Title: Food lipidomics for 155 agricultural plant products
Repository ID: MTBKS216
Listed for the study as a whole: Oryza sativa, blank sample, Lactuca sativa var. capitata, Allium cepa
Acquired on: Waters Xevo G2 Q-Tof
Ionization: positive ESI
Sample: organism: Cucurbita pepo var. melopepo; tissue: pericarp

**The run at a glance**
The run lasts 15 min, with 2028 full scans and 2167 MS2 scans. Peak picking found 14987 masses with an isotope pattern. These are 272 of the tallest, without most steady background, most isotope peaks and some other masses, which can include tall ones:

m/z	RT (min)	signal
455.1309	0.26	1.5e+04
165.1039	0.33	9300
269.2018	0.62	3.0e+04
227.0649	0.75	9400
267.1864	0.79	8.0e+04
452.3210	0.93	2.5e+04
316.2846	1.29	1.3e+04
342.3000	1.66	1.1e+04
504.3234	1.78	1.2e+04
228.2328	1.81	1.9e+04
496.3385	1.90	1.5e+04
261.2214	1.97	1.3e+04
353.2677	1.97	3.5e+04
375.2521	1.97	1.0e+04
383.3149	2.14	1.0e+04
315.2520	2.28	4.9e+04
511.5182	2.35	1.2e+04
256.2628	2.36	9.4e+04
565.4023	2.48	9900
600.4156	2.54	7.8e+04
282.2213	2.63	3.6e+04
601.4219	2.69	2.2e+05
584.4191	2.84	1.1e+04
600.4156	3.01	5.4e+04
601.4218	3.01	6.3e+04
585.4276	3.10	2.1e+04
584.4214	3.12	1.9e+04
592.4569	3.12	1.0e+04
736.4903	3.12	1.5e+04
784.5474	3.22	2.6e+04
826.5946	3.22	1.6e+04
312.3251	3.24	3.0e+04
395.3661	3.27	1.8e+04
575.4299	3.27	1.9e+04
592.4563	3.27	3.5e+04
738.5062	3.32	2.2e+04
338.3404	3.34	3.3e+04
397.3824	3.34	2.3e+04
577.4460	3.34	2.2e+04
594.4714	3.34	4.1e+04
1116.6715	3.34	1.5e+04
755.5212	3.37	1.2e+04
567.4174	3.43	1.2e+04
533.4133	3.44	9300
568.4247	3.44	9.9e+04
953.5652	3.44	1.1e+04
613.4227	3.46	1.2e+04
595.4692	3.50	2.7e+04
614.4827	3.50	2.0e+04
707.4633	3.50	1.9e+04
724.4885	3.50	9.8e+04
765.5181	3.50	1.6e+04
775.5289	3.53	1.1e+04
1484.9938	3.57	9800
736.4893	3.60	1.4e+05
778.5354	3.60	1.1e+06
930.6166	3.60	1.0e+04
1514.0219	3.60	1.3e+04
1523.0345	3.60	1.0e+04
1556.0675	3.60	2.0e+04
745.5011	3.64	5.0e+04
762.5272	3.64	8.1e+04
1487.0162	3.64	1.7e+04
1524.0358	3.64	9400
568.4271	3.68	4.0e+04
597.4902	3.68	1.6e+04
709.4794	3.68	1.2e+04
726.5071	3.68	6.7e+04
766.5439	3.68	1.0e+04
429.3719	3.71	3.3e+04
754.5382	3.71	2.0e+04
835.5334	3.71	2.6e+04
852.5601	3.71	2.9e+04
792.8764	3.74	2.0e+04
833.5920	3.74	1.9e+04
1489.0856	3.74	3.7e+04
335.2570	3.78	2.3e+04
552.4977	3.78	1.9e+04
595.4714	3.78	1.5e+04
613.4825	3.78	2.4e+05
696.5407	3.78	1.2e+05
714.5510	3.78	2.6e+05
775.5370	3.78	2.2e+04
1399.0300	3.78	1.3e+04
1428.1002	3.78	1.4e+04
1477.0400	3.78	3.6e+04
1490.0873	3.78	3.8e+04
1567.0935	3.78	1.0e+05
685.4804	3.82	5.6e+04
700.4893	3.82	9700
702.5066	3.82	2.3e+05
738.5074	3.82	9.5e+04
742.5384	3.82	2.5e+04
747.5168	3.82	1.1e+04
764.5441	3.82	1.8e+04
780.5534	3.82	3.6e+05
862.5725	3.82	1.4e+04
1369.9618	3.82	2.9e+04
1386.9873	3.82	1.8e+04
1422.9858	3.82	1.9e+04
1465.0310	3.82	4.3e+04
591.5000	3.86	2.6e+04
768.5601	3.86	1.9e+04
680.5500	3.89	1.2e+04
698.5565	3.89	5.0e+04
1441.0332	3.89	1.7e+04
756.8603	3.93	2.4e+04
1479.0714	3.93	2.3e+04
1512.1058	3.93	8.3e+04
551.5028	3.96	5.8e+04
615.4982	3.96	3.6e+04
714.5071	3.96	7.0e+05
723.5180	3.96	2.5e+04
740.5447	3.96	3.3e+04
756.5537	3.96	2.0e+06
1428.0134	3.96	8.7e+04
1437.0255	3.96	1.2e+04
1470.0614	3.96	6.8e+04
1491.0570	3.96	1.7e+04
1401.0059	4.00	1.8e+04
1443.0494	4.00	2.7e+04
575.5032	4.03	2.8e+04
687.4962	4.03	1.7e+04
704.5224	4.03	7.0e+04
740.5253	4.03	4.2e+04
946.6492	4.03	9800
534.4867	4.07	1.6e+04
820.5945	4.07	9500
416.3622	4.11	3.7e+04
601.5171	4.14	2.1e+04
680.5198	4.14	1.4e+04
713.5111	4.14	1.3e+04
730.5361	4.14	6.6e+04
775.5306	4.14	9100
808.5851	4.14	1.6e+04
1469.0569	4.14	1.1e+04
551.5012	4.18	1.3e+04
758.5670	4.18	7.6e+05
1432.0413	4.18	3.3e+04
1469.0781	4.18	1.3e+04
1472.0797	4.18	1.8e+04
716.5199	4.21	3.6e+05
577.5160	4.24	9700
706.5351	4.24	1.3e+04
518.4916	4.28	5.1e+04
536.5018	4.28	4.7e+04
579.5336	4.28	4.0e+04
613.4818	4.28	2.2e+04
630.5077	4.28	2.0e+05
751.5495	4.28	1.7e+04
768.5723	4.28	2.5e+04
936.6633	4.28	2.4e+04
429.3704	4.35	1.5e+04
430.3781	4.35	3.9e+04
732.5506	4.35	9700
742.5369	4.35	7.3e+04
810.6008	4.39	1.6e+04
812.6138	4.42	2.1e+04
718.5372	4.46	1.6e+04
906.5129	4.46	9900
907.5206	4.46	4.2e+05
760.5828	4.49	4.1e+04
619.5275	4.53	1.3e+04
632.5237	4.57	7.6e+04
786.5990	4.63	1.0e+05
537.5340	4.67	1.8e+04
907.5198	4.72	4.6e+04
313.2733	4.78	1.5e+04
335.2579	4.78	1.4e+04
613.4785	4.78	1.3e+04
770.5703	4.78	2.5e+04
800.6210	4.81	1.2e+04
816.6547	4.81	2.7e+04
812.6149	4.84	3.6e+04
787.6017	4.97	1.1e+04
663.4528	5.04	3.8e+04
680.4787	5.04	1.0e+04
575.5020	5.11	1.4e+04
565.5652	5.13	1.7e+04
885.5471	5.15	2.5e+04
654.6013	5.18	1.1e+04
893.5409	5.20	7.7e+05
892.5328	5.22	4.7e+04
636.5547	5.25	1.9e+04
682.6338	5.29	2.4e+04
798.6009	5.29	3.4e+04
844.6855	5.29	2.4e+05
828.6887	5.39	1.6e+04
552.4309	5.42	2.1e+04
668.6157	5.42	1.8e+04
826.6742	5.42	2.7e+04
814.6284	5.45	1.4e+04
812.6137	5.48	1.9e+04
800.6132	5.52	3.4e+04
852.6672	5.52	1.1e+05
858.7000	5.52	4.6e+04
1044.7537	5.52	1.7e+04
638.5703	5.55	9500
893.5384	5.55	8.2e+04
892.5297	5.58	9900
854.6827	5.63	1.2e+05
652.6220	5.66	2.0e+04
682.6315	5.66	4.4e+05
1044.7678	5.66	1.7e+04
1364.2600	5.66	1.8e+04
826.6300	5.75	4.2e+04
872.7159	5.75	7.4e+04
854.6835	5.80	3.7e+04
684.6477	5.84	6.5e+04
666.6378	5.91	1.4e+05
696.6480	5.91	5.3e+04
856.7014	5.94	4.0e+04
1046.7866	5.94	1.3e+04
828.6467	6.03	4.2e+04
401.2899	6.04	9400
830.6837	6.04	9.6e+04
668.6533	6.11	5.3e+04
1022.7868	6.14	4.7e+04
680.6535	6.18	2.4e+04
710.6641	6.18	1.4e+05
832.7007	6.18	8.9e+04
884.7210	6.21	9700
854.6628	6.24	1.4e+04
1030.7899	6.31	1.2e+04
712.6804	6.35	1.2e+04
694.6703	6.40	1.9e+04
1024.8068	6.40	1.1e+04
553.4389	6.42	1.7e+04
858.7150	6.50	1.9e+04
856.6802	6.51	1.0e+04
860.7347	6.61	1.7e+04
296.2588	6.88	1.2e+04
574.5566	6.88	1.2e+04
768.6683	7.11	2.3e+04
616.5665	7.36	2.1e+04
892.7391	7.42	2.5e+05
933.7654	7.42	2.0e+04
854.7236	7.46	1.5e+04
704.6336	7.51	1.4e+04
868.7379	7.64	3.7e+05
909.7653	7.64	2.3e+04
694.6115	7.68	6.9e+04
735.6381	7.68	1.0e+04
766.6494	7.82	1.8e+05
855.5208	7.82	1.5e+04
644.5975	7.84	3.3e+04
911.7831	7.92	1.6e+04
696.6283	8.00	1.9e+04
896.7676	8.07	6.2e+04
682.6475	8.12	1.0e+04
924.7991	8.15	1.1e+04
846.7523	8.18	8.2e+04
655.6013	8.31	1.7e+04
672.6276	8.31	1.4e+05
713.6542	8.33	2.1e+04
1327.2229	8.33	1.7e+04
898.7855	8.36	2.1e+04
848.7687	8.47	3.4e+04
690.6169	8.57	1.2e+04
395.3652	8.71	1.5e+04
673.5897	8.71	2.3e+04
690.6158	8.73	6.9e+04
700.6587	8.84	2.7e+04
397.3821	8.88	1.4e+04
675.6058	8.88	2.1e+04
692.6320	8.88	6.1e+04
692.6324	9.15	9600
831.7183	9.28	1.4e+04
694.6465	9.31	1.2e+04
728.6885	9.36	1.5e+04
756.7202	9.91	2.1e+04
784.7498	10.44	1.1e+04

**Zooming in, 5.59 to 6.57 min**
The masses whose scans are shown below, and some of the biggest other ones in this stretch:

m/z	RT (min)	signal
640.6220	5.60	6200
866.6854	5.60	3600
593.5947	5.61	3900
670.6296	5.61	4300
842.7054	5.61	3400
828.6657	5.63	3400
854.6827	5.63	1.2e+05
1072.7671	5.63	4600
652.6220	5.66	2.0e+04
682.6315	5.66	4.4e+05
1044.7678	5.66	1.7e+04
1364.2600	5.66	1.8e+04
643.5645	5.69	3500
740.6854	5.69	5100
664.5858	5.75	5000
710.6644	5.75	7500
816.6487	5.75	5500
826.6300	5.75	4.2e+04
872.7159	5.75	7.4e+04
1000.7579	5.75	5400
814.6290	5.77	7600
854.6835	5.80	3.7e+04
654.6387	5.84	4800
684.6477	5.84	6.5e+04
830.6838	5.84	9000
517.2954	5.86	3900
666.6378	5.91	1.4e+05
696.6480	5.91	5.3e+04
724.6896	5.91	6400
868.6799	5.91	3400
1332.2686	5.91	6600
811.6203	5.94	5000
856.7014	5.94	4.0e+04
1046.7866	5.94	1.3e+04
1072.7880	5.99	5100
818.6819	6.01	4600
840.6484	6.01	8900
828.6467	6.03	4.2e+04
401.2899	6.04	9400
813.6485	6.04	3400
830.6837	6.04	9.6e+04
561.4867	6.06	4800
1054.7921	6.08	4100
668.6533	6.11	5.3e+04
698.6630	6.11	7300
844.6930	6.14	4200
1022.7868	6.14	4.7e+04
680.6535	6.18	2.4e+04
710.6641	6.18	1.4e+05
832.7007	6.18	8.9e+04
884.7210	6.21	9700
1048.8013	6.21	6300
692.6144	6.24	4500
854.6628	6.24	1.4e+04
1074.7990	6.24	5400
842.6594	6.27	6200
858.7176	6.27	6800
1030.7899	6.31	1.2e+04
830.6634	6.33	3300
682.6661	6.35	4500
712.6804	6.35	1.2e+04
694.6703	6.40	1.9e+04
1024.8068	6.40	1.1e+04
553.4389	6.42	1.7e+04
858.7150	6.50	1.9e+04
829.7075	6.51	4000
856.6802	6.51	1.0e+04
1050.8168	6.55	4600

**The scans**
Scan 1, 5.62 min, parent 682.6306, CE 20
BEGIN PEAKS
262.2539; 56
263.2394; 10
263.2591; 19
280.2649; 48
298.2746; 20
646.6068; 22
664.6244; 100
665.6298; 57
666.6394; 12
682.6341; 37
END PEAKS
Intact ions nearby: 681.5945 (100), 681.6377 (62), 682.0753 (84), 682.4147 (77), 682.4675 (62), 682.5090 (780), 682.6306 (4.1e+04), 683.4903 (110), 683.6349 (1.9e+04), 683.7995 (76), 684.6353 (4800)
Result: C42H84NO5+; most likely C42H83NO5 as [M+H]+. No structure assigned. Class: Sphingolipids.
Fragment ions: 262.2539: C18H32N+ | 263.2394: C18H31O+ | 280.2649: C18H34NO+ | 298.2746: C18H36NO2+ | 646.6068: C42H80NO3+ | 664.6244: C42H82NO4+ | 682.6341: C42H84NO5+ precursor

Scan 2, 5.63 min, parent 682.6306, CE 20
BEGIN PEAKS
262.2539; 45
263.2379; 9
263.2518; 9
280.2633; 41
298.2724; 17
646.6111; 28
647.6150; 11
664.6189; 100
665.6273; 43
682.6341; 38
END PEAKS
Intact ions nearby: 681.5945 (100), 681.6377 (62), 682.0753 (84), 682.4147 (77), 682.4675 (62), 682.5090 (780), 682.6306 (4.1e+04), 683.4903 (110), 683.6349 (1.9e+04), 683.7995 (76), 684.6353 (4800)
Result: Composition C42H84NO5+; not identified further. Class: Sphingolipids.
Fragment ions: 262.2539: C18H32N+ | 263.2379: C18H31O+ | 280.2633: C18H34NO+ | 298.2724: C18H36NO2+ | 646.6111: C42H80NO3+ | 664.6189: C42H82NO4+ | 682.6341: C42H84NO5+ precursor

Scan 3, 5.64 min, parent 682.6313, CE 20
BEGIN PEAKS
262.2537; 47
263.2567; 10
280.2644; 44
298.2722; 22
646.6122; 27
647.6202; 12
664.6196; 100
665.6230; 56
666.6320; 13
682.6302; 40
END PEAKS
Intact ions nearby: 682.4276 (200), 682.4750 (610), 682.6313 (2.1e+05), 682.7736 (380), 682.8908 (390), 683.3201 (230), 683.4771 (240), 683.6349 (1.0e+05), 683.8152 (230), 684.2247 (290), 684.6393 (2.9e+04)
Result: Composition C42H84NO5+; not identified further. Class: Sphingolipids.
Fragment ions: 262.2537: C18H32N+ | 280.2644: C18H34NO+ | 298.2722: C18H36NO2+ | 646.6122: C42H80NO3+ | 664.6196: C42H82NO4+ | 682.6302: C42H84NO5+ precursor

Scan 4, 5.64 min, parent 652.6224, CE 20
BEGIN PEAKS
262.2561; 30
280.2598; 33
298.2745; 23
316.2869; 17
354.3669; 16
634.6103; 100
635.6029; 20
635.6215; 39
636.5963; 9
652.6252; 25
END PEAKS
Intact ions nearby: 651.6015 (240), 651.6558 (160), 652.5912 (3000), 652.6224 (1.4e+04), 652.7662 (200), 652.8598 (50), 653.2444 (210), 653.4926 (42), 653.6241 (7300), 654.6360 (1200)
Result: C41H82NO4+; most likely C41H81NO4 as [M+H]+. No structure assigned. Class: Sphingolipids.
Fragment ions: 298.2745: C18H36NO2+ | 316.2869: C18H38NO3+ | 634.6103: C41H80NO3+ | 635.6029: C41H79O4+ | 636.5963: C40H78NO4+ | 652.6252: C41H82NO4+ precursor

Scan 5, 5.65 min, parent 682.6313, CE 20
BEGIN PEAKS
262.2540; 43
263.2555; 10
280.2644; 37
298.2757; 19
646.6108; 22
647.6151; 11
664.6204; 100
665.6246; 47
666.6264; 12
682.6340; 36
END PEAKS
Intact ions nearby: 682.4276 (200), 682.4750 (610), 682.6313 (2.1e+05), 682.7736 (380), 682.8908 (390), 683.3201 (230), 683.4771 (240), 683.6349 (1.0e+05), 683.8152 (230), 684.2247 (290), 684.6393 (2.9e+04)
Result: Composition C42H84NO5+; not identified further. Class: Sphingolipids.
Fragment ions: 262.2540: C18H32N+ | 280.2644: C18H34NO+ | 298.2757: C18H36NO2+ | 646.6108: C42H80NO3+ | 664.6204: C42H82NO4+ | 682.6340: C42H84NO5+ precursor

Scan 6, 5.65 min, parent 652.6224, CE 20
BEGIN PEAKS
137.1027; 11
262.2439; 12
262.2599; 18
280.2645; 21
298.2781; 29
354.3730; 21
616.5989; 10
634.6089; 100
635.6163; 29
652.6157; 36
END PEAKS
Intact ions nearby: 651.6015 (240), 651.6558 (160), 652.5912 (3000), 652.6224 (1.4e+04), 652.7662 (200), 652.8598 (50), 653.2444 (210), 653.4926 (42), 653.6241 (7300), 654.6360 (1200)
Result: C41H82NO4+; most likely C41H81NO4 as [M+H]+. No structure assigned. Class: Sphingolipids.
Fragment ions: 280.2645: C18H34NO+ | 354.3730: C23H48NO+ | 616.5989: C41H78NO2+ | 634.6089: C41H80NO3+

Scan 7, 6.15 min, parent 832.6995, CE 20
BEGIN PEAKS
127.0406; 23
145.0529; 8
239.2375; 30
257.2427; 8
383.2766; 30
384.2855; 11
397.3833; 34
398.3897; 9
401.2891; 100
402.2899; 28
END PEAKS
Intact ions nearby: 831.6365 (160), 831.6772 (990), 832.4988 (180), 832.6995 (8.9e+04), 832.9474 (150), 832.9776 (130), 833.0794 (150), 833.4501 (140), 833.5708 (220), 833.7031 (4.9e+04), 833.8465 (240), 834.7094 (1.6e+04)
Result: C51H94NO7+; most likely C51H90O7 as [M+NH4]+. No structure assigned.
Fragment ions: 127.0406: C6H7O3+ | 239.2375: C16H31O+ | 397.3833: C29H49+ | 401.2891: C22H41O6+
Possible structures for C51H90O7 [M+NH4]+ (probability): CCC(CCC(C)C1CCC2C3CC=C4CC(OC5OC(COC(=O)CCCCCCCCCCCCC(C)C)C(O)C(O)C5O)CCC4(C)C3CCC12C)C(C)C: 0.06 | CCCCCCCCCCCCCCCC(=O)OC1C(OC2CCC3(C)C(=CCC4C3CCC3(C)C(C(C)CCC(CC)C(C)C)CCC43)C2)OC(CO)C(O)C1O: 0.05 | CCCCCCCCCCCCCCCC(=O)OC1C(CO)OC(OC2CCC3(C)C(=CCC4C3CCC3(C)C(C(C)CCC(CC)C(C)C)CCC43)C2)C(O)C1O: 0.04 | CCCCCCCCCCCCCCCC(=O)OCC1OC(OC2C=C3CCC4C(CCC5(C)C(C(C)CCC(CC)C(C)C)CCC45)C3(C)CC2)C(O)C(O)C1O (in silico): 0.03 | not listed: 0.82

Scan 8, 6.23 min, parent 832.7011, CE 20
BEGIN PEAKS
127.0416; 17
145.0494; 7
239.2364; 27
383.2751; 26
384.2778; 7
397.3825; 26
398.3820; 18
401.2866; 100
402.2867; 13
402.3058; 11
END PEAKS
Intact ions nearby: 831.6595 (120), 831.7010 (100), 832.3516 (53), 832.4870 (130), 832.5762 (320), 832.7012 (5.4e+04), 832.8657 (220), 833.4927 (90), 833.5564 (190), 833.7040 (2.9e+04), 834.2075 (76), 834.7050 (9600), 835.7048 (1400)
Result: C51H94NO7+; most likely C51H90O7 as [M+NH4]+. No structure assigned. Class: Steroids and steroid derivatives.
Fragment ions: 145.0494: C6H9O4+ | 239.2364: C16H31O+ | 397.3825: C29H49+ | 398.3820: C28H48N+ | 402.2867: C21H40NO6+
Possible structures for C51H90O7 [M+NH4]+ (probability): CCC(CCC(C)C1CCC2C3CC=C4CC(OC5OC(COC(=O)CCCCCCCCCCCCC(C)C)C(O)C(O)C5O)CCC4(C)C3CCC12C)C(C)C: 0.06 | CCCCCCCCCCCCCCCC(=O)OC1C(OC2CCC3(C)C(=CCC4C3CCC3(C)C(C(C)CCC(CC)C(C)C)CCC43)C2)OC(CO)C(O)C1O: 0.05 | CCCCCCCCCCCCCCCC(=O)OC1C(CO)OC(OC2CCC3(C)C(=CCC4C3CCC3(C)C(C(C)CCC(CC)C(C)C)CCC43)C2)C(O)C1O: 0.04 | CCCCCCCCCCCCCCCC(=O)OCC1OC(OC2C=C3CCC4C(CCC5(C)C(C(C)CCC(CC)C(C)C)CCC45)C3(C)CC2)C(O)C(O)C1O (in silico): 0.03 | not listed: 0.82

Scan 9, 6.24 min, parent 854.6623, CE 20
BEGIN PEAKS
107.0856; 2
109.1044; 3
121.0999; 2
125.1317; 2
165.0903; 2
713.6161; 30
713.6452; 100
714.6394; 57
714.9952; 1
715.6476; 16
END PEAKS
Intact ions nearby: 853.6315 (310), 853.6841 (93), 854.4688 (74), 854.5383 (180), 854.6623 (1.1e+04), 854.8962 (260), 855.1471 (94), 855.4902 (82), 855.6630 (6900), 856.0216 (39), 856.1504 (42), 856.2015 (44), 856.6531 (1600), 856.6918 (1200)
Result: Fragments are those of a phosphatidylethanolamine. Mass fits PE 44:3, C49H92NO8P, as [M+H]+.
Fragment ions: 713.6452: C47H85O4+

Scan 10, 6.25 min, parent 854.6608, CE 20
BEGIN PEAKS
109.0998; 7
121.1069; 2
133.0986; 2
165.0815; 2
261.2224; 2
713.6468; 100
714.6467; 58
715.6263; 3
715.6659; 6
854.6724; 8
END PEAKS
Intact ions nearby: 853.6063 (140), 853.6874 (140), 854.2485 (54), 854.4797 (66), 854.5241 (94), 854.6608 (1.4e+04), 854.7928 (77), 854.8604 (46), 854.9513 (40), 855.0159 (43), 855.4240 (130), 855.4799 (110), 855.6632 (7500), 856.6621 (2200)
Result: [M+H]+ of PE 44:3, C49H92NO8P (rule-based lipid annotation).
Fragment ions: 109.0998: C8H13+ | 713.6468: C47H85O4+ | 854.6724: C49H93NO8P+ precursor

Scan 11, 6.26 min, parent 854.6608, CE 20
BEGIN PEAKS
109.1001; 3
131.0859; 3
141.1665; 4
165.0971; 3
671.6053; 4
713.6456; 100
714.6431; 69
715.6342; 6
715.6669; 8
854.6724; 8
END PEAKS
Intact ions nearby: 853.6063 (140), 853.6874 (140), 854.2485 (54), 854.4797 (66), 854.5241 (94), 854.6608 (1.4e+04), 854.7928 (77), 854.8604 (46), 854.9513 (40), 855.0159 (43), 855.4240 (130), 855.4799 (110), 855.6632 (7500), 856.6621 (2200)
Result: [M+H]+ of PE 44:3, C49H92NO8P (rule-based lipid annotation).
Fragment ions: 713.6456: C47H85O4+ | 714.6431: C46H84NO4+ | 715.6342: C43H88O5P+ | 854.6724: C49H93NO8P+ precursor

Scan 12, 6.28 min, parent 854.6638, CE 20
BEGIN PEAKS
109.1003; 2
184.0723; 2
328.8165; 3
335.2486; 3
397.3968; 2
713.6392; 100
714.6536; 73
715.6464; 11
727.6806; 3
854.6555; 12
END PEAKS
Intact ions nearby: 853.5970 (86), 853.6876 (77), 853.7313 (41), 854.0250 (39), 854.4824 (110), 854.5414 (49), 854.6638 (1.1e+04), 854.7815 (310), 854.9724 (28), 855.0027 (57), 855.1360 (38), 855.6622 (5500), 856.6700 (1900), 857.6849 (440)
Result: Level 3: PE 44:3 | C49H92NO8P | [M+H]+.

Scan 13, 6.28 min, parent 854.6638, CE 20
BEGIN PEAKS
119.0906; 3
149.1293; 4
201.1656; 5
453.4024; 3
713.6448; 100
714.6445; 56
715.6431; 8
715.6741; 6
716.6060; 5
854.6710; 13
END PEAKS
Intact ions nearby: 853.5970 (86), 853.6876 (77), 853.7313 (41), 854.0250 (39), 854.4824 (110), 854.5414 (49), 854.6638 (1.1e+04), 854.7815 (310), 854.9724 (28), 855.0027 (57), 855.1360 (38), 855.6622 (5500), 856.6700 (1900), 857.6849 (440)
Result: [M+H]+ of PE 44:3, C49H92NO8P (rule-based lipid annotation).
Fragment ions: 201.1656: C15H21+ | 713.6448: C47H85O4+ | 854.6710: C49H93NO8P+ precursor

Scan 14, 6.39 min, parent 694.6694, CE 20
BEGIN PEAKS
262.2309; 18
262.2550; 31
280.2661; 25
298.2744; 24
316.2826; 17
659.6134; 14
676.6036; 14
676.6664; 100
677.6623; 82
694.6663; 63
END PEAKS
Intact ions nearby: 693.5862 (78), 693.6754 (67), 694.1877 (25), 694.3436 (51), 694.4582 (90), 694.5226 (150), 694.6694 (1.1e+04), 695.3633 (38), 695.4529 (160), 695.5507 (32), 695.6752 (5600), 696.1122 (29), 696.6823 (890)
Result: C44H88NO4+; most likely C44H87NO4 as [M+H]+. No structure assigned. Class: Sphingolipids.
Fragment ions: 262.2550: C18H32N+ | 280.2661: C18H34NO+ | 298.2744: C18H36NO2+ | 316.2826: C18H38NO3+ | 676.6664: C44H86NO3+ | 694.6663: C44H88NO4+ precursor

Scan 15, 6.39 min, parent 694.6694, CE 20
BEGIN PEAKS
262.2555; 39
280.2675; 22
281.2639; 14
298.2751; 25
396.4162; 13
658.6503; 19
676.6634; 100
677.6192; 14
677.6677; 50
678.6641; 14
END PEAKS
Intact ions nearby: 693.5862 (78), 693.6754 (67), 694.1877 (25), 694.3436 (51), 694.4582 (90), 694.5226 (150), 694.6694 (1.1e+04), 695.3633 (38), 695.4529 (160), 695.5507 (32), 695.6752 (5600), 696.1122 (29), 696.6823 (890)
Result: C44H88NO4+; most likely C44H87NO4 as [M+H]+. No structure assigned. Class: Sphingolipids.
Fragment ions: 262.2555: C18H32N+ | 298.2751: C18H36NO2+ | 396.4162: C26H54NO+ | 658.6503: C44H84NO2+ | 676.6634: C44H86NO3+

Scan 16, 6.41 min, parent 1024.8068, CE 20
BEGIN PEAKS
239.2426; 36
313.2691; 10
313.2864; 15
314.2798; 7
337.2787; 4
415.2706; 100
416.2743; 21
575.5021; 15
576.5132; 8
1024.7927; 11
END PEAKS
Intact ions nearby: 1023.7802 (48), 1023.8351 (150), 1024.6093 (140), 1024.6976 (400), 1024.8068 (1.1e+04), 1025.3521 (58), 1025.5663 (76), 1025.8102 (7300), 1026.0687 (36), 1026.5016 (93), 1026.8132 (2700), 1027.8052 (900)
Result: C59H110NO12+; most likely C59H106O12 as [M+NH4]+. No structure assigned. Class: Organooxygen compounds.
Fragment ions: 313.2864: C23H37+ | 415.2706: C22H39O7+ | 575.5021: C37H67O4+ | 1024.7927: C59H110NO12+ precursor
Possible structures for C59H106O12 [M+NH4]+ (probability): CCCCCC=CCC=CCCCCCCCC(=O)OCC(COC1OC(C(=O)O)C(O)C(O)C1OC(=O)CCCCCCCCCCCCCCC)OC(=O)CCCCCCCCCCCCCCC: 0.50 | CCCCCC=CCC=CCCCCCCCC(=O)OC(COC(=O)CCCCCCCCCCCCCCC)COC1OC(C(=O)O)C(O)C(O)C1OC(=O)CCCCCCCCCCCCCCC (in silico): 0.03 | not listed: 0.47

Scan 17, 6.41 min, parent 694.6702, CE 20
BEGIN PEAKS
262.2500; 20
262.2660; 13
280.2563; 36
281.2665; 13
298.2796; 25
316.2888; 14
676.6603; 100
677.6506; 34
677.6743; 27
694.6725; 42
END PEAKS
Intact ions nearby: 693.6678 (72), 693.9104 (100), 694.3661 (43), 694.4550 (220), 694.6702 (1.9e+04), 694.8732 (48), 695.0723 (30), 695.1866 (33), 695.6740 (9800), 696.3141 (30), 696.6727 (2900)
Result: Best ion formula, uncertain: C44H88NO4+. Class: Sphingolipids.
Fragment ions: 262.2500: C18H32N+ | 676.6603: C44H86NO3+ | 677.6506: C44H85O4+ | 694.6725: C44H88NO4+ precursor

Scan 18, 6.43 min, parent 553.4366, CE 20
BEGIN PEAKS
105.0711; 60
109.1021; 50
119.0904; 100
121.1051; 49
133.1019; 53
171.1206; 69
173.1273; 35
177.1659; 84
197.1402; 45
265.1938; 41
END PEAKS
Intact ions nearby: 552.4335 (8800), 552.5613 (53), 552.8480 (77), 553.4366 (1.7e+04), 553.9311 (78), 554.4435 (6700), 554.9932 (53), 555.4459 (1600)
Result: Composition C40H57O+; not identified further. A better scan would help confirm this. Some main peaks are unassigned, so the spectrum may be mixed.

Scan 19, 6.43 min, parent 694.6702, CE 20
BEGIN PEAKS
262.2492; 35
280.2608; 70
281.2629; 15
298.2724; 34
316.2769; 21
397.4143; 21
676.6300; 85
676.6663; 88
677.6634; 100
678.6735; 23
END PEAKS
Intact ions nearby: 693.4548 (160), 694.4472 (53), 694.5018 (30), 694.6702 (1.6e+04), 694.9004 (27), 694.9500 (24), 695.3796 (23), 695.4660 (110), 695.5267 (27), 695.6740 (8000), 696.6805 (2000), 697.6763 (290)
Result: C44H88NO4+; most likely C44H87NO4 as [M+H]+. No structure assigned. Class: Sphingolipids.
Fragment ions: 280.2608: C18H34NO+ | 298.2724: C18H36NO2+ | 676.6663: C44H86NO3+

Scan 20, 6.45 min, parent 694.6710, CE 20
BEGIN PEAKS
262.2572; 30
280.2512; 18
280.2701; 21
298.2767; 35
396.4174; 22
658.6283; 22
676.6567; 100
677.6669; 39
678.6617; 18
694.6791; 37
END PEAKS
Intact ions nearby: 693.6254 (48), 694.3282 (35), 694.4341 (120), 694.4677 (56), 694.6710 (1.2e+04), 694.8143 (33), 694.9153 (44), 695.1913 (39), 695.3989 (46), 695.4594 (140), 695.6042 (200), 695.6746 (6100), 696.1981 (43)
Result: C44H88NO4+; most likely C44H87NO4 as [M+H]+. No structure assigned. Class: Sphingolipids.
Fragment ions: 298.2767: C18H36NO2+ | 396.4174: C26H54NO+ | 676.6567: C44H86NO3+ | 694.6791: C44H88NO4+ precursor

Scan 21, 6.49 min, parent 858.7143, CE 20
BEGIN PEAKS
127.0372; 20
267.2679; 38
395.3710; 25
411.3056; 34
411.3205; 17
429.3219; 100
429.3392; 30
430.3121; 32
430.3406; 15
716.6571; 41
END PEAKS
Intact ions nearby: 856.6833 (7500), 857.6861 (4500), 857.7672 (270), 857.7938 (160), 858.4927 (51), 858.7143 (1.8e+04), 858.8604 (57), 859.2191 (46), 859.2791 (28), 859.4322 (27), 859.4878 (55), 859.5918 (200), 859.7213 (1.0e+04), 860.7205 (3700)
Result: Best ion formula, uncertain: C53H96NO7+.
Fragment ions: 127.0372: C6H7O3+ | 267.2679: C18H35O+ | 395.3710: C29H47+ | 411.3056: C31H39+ | 429.3219: C24H45O6+ | 716.6571: C46H86NO4+

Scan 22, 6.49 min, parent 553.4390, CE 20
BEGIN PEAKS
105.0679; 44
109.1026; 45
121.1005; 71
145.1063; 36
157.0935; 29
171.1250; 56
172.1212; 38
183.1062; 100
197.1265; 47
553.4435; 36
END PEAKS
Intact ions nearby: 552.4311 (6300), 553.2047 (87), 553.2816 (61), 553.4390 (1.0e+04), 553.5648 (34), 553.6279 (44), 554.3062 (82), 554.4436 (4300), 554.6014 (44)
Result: Best ion formula, uncertain: C40H57O+. A better scan would help confirm this. Some main peaks are unassigned, so the spectrum may be mixed.

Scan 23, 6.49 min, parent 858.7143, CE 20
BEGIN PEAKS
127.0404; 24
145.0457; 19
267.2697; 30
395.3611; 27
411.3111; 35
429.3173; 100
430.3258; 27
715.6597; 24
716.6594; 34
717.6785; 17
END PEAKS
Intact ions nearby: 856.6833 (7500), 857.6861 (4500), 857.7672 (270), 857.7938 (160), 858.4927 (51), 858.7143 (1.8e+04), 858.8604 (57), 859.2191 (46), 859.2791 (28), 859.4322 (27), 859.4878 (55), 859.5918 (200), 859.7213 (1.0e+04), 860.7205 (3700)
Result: Composition C53H96NO7+; not identified further. Class: Steroids and steroid derivatives. A better scan would help confirm this.
Fragment ions: 127.0404: C6H7O3+ | 267.2697: C18H35O+ | 411.3111: C24H43O5+ | 715.6597: C47H87O4+ | 716.6594: C46H86NO4+ | 717.6785: C47H89O4+

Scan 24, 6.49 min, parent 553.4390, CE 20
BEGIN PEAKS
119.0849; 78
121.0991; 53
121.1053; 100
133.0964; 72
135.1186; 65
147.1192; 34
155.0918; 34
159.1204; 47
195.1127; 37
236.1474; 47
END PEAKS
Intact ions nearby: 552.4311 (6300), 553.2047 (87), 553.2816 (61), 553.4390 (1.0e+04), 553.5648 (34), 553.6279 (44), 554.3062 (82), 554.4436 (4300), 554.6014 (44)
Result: Best ion formula, uncertain: C40H57O+. A better scan would help confirm this. Some main peaks are unassigned, so the spectrum may be mixed.

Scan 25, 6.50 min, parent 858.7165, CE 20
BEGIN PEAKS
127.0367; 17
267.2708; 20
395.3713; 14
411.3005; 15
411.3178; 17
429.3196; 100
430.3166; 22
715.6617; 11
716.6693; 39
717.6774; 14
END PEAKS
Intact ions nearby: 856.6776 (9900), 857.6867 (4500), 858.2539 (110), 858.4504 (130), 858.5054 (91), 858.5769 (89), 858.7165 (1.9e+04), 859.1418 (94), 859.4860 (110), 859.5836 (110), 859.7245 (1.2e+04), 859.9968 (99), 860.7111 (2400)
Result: Best ion formula, uncertain: C53H96NO7+. A better scan would help confirm this.
Fragment ions: 267.2708: C18H35O+ | 395.3713: C29H47+ | 411.3005: C31H39+ | 430.3166: C23H44NO6+ | 715.6617: C47H87O4+ | 717.6774: C47H89O4+

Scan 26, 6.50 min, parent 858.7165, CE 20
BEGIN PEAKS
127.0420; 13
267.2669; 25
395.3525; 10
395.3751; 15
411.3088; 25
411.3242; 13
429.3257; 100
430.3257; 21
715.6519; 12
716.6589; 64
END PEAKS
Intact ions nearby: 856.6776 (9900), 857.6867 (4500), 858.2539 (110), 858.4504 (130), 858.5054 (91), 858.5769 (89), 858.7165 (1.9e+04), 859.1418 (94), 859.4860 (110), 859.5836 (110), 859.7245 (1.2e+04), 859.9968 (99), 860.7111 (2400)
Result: Best ion formula, uncertain: C53H96NO7+.
Fragment ions: 267.2669: C18H35O+ | 395.3525: C25H47O3+ | 411.3242: C28H43O2+ | 716.6589: C46H86NO4+

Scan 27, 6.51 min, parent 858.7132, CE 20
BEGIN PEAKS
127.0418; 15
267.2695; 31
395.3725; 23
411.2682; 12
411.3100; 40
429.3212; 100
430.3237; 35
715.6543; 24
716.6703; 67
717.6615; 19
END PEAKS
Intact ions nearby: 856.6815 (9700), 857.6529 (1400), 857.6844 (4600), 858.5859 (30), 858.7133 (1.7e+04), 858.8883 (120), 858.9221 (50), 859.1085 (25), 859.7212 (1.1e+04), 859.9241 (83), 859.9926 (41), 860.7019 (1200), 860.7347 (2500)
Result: Best ion formula, uncertain: C53H96NO7+. A better scan would help confirm this.
Fragment ions: 267.2695: C18H35O+ | 411.2682: C30H35O+ | 411.3100: C24H43O5+ | 429.3212: C24H45O6+ | 715.6543: C47H87O4+

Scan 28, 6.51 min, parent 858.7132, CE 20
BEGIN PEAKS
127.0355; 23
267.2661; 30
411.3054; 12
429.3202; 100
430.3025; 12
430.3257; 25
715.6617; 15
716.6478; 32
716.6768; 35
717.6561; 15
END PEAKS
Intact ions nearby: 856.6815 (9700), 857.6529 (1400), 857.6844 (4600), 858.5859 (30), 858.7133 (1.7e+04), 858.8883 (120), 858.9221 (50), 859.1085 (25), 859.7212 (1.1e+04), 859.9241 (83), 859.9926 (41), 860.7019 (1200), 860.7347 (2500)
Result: Best ion formula, uncertain: C53H96NO7+.
Fragment ions: 267.2661: C18H35O+ | 411.3054: C31H39+ | 429.3202: C24H45O6+ | 715.6617: C47H87O4+

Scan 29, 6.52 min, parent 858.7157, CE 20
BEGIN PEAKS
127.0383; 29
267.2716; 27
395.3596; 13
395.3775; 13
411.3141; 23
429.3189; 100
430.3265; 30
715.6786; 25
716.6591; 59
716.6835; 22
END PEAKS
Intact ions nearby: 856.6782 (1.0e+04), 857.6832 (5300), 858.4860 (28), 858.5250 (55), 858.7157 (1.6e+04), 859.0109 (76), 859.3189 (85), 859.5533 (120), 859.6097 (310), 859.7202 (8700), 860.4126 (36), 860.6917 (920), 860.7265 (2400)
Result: Best ion formula, uncertain: C53H96NO7+.
Fragment ions: 127.0383: C6H7O3+ | 716.6591: C46H86NO4+

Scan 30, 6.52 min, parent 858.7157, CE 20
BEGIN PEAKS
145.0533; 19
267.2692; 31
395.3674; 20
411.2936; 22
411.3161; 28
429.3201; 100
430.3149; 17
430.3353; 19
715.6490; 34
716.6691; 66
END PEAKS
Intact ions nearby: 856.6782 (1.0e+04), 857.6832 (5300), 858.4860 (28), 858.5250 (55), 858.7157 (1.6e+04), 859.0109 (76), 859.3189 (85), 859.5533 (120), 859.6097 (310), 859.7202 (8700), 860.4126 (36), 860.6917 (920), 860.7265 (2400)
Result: Best ion formula, uncertain: C53H96NO7+. Class: Steroids and steroid derivatives.
Fragment ions: 267.2692: C18H35O+ | 395.3674: C29H47+ | 430.3353: C27H44NO3+ | 715.6490: C43H87O7+

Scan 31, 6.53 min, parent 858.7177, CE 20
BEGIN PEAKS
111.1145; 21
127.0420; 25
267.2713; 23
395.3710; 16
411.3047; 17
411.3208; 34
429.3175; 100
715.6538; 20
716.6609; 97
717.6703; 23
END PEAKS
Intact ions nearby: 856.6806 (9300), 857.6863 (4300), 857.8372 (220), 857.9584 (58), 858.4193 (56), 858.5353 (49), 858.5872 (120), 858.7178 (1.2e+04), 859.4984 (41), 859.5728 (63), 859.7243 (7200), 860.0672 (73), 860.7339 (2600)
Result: Best ion formula, uncertain: C53H96NO7+.
Fragment ions: 267.2713: C18H35O+ | 395.3710: C29H47+ | 411.3047: C31H39+ | 715.6538: C47H87O4+ | 716.6609: C46H86NO4+ | 717.6703: C47H89O4+

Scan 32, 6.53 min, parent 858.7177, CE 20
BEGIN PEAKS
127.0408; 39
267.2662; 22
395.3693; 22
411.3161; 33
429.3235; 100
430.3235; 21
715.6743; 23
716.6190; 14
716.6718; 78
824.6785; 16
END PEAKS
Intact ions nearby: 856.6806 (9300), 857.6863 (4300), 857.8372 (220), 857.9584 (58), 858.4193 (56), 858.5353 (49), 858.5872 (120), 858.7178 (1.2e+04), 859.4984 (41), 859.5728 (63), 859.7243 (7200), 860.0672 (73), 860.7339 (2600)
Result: Best ion formula, uncertain: C53H96NO7+.
Fragment ions: 267.2662: C18H35O+ | 395.3693: C29H47+ | 429.3235: C24H45O6+ | 716.6190: C45H82NO5+ | 824.6785: C52H90NO6+

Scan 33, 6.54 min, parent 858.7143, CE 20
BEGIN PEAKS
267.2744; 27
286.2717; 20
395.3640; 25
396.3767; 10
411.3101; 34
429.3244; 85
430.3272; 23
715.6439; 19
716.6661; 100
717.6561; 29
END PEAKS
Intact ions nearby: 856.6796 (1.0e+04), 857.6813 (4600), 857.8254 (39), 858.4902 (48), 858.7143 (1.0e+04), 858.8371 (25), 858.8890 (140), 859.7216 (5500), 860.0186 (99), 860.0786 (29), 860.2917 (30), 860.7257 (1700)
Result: Best ion formula, uncertain: C53H96NO7+. A better scan would help confirm this.
Fragment ions: 286.2717: C17H36NO2+ | 395.3640: C29H47+ | 411.3101: C24H43O5+ | 716.6661: C50H86NO+

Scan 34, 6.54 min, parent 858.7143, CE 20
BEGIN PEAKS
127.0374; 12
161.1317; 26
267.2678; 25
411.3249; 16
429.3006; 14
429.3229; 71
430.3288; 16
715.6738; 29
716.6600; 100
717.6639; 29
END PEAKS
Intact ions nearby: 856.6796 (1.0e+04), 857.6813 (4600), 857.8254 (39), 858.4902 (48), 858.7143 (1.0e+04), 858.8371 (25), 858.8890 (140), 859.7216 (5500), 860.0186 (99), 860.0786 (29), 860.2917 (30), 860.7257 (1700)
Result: Composition C53H96NO7+; not identified further. Class: Steroids and steroid derivatives. A better scan would help confirm this.
Fragment ions: 127.0374: C6H7O3+ | 161.1317: C12H17+ | 267.2678: C18H35O+ | 411.3249: C28H43O2+ | 429.3006: C27H41O4+ | 429.3229: C24H45O6+ | 716.6600: C46H86NO4+

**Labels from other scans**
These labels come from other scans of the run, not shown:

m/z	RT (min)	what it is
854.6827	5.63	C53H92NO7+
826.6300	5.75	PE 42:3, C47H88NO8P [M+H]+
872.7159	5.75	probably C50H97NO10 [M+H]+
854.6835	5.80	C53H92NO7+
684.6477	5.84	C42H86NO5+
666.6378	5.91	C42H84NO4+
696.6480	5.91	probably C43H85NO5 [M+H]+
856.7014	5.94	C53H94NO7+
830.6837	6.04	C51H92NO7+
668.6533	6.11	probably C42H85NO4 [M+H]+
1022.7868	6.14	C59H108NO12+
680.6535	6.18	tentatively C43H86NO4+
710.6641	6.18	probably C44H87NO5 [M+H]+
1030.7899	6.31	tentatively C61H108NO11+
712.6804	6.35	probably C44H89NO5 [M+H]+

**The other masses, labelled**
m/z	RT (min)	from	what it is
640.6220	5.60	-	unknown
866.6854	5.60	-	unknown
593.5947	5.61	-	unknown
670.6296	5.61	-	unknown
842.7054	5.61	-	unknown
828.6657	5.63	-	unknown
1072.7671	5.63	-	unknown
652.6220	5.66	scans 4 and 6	probably C41H81NO4 [M+H]+
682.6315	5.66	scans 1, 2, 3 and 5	probably C42H83NO5 [M+H]+
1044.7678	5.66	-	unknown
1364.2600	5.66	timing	probably [2M+H]+ of the molecule that gives 682.6315 (C42H83NO5)
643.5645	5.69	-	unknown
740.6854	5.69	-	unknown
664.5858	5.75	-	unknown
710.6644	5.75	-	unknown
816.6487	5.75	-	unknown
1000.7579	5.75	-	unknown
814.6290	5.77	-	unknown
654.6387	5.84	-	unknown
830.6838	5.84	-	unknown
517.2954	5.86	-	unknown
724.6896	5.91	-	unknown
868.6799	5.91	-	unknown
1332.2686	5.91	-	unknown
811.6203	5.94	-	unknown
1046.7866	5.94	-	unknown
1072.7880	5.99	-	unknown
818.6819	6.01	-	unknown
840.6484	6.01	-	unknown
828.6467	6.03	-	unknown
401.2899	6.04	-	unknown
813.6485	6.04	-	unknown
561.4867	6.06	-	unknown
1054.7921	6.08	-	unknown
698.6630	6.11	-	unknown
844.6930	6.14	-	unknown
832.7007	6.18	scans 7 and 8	probably C51H90O7 [M+NH4]+
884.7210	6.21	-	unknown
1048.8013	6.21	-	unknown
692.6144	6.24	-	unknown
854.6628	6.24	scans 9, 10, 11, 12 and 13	PE 44:3, C49H92NO8P [M+H]+
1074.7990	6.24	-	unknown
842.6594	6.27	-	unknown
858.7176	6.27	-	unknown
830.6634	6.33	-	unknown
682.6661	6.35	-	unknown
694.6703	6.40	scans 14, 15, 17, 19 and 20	probably C44H87NO4 [M+H]+
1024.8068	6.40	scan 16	probably C59H106O12 [M+NH4]+
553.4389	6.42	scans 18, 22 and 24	probably C40H57O+ (the spectrum may be mixed)
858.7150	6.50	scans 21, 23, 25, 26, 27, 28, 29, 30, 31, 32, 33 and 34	tentatively C53H96NO7+
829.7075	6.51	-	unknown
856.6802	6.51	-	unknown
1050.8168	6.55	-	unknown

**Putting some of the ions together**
- At 5.66 min, 2 masses probably come from one molecule, C42H83NO5: 682.6315 [M+H]+ and 1364.2600 [2M+H]+.